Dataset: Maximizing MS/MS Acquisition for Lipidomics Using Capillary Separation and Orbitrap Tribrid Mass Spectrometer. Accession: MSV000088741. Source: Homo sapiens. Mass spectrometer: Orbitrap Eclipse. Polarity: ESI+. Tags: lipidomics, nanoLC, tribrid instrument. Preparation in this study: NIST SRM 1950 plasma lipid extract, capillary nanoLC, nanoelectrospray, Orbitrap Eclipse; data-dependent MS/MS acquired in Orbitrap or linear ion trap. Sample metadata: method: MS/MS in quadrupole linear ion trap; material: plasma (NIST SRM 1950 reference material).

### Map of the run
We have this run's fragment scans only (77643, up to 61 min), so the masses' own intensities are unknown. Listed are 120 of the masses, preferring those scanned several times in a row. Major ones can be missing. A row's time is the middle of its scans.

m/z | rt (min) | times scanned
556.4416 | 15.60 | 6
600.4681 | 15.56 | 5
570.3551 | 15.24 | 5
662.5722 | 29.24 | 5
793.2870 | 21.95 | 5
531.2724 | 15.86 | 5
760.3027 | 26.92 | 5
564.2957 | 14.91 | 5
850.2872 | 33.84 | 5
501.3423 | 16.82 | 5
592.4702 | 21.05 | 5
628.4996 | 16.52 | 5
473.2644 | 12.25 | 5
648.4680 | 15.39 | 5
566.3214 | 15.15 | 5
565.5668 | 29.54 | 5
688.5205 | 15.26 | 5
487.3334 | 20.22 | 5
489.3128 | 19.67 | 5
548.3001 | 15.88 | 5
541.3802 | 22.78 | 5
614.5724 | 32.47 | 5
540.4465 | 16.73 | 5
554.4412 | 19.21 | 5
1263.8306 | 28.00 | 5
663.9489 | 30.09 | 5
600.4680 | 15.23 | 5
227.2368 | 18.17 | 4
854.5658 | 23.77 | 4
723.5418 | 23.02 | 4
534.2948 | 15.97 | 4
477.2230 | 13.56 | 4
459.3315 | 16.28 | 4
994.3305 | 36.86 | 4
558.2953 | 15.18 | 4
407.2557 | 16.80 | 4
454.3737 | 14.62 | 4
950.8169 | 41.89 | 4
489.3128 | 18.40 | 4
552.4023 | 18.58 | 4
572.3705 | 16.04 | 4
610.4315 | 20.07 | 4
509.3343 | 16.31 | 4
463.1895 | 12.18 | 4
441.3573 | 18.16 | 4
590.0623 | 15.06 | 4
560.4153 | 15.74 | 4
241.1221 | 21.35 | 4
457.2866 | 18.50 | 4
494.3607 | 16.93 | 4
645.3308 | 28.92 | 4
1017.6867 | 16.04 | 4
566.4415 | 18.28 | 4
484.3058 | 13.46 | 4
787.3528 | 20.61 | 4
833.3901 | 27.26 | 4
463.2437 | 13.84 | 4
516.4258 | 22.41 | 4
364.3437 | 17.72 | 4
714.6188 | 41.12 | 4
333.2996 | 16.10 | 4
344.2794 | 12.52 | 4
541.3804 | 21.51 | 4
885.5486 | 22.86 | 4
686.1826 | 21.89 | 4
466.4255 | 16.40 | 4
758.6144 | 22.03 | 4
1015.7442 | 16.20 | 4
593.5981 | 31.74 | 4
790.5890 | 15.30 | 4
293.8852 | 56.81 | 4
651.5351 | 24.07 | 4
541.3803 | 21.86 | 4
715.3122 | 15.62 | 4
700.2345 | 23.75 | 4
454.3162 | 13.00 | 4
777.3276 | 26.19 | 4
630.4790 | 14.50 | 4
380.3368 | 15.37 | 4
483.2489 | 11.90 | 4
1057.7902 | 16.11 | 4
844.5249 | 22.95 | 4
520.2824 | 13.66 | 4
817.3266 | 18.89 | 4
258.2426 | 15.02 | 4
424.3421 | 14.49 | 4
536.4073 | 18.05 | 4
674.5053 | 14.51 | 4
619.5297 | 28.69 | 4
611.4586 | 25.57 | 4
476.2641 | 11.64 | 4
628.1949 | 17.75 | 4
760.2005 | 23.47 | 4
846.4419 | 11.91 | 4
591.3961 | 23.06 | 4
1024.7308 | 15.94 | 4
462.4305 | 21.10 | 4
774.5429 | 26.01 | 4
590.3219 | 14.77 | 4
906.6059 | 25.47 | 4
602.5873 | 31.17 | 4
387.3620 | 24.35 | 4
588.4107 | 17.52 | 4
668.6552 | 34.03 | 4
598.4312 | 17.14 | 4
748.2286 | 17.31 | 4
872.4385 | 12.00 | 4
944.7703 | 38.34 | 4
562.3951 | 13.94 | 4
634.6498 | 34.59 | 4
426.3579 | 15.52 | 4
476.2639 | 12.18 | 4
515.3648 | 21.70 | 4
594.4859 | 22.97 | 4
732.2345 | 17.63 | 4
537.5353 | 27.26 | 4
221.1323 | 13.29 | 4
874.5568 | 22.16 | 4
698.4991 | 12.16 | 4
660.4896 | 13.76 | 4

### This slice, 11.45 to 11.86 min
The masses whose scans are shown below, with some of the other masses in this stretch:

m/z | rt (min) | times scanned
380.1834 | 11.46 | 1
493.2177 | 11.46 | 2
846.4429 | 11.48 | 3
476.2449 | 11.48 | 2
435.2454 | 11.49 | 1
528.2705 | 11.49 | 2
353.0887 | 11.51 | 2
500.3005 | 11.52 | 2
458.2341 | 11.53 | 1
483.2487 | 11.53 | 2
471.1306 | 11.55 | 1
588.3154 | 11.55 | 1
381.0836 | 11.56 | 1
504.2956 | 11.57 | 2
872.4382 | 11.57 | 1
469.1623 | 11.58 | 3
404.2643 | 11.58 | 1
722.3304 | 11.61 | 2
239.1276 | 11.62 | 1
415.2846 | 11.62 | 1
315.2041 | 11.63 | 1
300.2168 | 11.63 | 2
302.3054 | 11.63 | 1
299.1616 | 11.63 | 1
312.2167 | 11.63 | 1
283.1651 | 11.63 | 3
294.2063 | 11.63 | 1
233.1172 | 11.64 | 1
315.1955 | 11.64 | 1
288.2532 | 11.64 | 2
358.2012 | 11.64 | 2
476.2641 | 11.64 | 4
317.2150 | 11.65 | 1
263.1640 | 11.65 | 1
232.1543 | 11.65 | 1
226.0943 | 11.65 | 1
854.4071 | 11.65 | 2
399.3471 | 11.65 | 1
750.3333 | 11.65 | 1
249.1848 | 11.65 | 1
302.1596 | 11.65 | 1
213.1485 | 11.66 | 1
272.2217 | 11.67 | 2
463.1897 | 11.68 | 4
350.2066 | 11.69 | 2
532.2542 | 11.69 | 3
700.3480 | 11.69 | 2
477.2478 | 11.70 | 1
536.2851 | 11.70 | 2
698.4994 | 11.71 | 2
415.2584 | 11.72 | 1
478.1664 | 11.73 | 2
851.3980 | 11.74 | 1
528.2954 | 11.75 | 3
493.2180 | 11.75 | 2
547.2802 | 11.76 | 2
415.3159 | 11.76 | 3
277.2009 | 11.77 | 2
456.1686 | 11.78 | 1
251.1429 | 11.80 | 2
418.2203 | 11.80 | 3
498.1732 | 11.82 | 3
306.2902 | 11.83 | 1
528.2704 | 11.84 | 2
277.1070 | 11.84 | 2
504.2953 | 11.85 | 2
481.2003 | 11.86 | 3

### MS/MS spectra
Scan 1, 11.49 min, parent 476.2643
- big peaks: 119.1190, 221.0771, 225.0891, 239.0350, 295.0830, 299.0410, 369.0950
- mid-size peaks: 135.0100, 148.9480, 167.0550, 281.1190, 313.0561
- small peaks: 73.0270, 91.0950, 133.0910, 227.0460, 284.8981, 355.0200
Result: Reads as siloxane background ion. This scan alone may not settle the call.

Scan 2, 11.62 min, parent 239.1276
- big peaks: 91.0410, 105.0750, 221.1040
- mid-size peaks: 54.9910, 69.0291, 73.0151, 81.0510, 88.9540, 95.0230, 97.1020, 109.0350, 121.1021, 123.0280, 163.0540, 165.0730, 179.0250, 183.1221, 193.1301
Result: Unassigned.

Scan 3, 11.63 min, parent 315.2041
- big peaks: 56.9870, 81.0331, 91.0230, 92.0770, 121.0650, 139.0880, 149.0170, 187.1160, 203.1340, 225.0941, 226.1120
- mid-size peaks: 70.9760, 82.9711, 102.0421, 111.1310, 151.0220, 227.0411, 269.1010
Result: Not annotated.

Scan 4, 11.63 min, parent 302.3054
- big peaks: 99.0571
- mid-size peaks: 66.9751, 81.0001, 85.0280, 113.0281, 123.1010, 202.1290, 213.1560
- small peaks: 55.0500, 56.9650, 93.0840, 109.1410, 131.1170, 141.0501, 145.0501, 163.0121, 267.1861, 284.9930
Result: Ion formula probably C18H40NO2+. Much of the strong signal is not assigned to this ion.

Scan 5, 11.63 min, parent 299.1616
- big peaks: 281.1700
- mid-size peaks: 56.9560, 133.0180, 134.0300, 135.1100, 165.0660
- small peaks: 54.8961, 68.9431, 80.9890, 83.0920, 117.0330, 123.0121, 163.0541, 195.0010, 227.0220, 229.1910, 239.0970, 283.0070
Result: Ion formula probably C17H24NaO3+. This ion alone may not settle the call. Much of the strong signal is not assigned to this ion.

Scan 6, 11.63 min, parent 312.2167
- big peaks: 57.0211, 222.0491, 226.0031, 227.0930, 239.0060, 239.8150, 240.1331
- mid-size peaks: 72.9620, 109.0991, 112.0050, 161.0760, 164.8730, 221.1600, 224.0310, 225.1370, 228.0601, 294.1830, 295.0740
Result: Ion formula probably C17H30NO4+. Much of the strong signal is not assigned to this ion.

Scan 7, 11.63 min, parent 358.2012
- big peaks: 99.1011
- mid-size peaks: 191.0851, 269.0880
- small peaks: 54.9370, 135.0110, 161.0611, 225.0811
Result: Ion formula probably C21H28NO4+.

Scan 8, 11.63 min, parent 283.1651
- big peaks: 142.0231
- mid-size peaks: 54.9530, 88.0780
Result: Ion formula probably C14H23N2O4+. This scan alone may not settle the call. Much of the strong signal is not assigned to this ion.

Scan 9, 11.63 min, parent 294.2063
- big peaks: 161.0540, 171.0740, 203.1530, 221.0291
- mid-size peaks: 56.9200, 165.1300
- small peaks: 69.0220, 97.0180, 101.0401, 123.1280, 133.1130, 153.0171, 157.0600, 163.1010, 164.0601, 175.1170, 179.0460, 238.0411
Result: Ion formula probably C17H28NO3+. This scan alone may not settle the call. Much of the strong signal is not assigned to this ion.

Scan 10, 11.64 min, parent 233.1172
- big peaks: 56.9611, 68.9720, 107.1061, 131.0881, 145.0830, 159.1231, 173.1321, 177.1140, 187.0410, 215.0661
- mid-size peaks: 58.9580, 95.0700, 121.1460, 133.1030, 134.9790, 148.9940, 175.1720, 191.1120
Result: Unknown.

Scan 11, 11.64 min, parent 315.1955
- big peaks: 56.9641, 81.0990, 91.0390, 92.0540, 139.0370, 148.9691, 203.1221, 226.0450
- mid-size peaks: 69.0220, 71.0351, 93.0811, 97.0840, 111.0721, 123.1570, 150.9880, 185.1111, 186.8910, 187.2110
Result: Ion formula probably C20H27O3+. Much of the strong signal is not assigned to this ion.

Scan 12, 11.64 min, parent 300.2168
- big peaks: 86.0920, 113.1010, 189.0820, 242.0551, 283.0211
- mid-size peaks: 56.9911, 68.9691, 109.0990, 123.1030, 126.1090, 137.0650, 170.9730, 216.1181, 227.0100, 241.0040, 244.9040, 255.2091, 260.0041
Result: Unassigned.

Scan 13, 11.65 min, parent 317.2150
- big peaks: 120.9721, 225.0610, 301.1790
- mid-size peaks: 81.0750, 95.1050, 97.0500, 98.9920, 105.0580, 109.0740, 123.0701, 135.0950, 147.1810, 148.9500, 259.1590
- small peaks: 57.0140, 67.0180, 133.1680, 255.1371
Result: No annotation.

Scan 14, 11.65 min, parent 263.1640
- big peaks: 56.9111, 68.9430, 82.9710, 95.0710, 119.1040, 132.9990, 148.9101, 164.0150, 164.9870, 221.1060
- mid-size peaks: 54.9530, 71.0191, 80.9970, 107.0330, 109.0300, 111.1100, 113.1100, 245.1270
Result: Not annotated.

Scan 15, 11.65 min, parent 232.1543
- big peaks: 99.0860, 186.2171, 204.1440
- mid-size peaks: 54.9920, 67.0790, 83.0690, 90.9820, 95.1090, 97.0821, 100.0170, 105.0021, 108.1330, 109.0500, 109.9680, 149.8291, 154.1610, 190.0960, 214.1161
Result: Ion formula probably C11H22NO4+.

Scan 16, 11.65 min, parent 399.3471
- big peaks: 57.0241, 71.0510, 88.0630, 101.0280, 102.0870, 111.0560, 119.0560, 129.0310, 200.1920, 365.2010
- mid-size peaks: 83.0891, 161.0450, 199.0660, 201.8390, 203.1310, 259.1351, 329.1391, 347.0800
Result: Ion formula probably C24H47O4+. This scan alone may not settle the call. Much of the strong signal is not assigned to this ion.

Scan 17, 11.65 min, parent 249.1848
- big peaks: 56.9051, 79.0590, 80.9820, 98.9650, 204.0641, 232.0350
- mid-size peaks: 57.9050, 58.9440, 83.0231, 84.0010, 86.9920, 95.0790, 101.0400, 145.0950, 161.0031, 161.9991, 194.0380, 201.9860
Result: Not annotated.

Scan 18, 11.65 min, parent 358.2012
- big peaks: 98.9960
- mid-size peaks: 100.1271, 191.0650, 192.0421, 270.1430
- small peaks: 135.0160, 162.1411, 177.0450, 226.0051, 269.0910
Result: Ion formula C21H28NO4+; adduct and structure open. This scan alone may not settle the call.

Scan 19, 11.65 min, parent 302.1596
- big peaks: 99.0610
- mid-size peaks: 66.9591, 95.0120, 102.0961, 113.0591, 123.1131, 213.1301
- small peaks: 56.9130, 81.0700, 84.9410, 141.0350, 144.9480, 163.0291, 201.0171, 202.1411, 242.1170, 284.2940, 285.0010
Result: Ion formula C14H24NO6+; adduct and structure open. This scan alone may not settle the call. Much of the strong signal is not assigned to this ion.

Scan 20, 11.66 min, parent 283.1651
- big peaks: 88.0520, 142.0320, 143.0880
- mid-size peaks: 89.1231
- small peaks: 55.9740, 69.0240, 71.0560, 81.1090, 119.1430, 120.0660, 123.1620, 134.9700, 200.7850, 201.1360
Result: Ion formula probably C14H23N2O4+. This scan alone may not settle the call. Much of the strong signal is not assigned to this ion.

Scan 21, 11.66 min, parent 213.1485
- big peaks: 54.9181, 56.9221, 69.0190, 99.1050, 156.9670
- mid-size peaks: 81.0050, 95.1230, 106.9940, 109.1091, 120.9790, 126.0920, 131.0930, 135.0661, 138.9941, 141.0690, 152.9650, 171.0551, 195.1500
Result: Unassigned.

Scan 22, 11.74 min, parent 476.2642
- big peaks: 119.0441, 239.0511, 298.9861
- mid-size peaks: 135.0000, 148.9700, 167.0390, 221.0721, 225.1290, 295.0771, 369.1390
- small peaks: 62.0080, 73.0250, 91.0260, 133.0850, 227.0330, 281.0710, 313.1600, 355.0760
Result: Reads as siloxane background ion. This scan alone may not settle the call.

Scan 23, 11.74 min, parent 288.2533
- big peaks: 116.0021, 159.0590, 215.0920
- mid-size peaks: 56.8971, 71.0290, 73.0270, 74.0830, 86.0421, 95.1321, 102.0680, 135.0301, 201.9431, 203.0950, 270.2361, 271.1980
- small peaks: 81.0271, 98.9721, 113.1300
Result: Ion formula probably C16H34NO3+.

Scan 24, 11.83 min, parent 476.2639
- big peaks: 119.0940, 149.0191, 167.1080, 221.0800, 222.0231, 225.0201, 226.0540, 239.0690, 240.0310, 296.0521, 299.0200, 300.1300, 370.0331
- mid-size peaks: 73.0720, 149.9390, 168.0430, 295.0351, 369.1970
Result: Reads as siloxane background ion. This scan alone may not settle the call.

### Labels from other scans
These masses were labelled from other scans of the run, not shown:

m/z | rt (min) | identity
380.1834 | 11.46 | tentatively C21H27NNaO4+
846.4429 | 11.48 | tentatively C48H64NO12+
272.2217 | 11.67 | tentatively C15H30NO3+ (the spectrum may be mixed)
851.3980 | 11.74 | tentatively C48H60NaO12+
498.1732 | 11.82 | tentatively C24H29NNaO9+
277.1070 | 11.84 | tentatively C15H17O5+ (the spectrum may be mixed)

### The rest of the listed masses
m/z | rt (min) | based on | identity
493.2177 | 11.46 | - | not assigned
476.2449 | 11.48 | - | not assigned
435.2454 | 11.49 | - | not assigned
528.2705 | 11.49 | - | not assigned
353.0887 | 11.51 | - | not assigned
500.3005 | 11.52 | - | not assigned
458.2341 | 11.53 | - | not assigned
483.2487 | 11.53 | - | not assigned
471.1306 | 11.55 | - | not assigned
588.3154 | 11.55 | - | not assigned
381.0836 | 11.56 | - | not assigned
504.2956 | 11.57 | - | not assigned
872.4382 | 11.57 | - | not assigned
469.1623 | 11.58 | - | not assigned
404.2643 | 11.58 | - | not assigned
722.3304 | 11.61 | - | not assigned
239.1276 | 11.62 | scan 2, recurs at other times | not assigned (perhaps background, or a peak's tail)
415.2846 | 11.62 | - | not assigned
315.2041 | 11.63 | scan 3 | not assigned
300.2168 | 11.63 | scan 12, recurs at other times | not assigned (perhaps background, or a peak's tail)
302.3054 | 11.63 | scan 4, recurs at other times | tentatively C18H40NO2+ (the spectrum may be mixed) (perhaps background, or a peak's tail)
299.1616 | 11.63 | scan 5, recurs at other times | tentatively C17H24NaO3+ (the spectrum may be mixed) (perhaps background, or a peak's tail)
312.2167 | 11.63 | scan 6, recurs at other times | tentatively C17H30NO4+ (the spectrum may be mixed) (perhaps background, or a peak's tail)
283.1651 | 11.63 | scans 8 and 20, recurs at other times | tentatively C14H23N2O4+ (the spectrum may be mixed) (perhaps background, or a peak's tail)
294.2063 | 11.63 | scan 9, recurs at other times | tentatively C17H28NO3+ (the spectrum may be mixed) (perhaps background, or a peak's tail)
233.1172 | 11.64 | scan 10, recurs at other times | not assigned (perhaps background, or a peak's tail)
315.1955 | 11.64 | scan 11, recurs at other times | tentatively C20H27O3+ (the spectrum may be mixed) (perhaps background, or a peak's tail)
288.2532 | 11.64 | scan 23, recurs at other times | tentatively C16H34NO3+ (perhaps background, or a peak's tail)
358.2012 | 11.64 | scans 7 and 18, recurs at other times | tentatively C21H28NO4+ (perhaps background, or a peak's tail)
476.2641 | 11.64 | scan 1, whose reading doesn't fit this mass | not assigned
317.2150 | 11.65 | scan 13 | not assigned
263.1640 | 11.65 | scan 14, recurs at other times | not assigned (perhaps background, or a peak's tail)
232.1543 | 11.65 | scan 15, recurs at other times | tentatively C11H22NO4+ (perhaps background, or a peak's tail)
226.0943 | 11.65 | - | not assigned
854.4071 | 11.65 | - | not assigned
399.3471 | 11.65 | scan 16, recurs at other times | tentatively C24H47O4+ (the spectrum may be mixed) (perhaps background, or a peak's tail)
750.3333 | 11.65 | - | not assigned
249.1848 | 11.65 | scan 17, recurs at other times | not assigned (perhaps background, or a peak's tail)
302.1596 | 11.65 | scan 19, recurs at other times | probably C14H24NO6+ (the spectrum may be mixed) (perhaps background, or a peak's tail)
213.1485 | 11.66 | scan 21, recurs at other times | not assigned (perhaps background, or a peak's tail)
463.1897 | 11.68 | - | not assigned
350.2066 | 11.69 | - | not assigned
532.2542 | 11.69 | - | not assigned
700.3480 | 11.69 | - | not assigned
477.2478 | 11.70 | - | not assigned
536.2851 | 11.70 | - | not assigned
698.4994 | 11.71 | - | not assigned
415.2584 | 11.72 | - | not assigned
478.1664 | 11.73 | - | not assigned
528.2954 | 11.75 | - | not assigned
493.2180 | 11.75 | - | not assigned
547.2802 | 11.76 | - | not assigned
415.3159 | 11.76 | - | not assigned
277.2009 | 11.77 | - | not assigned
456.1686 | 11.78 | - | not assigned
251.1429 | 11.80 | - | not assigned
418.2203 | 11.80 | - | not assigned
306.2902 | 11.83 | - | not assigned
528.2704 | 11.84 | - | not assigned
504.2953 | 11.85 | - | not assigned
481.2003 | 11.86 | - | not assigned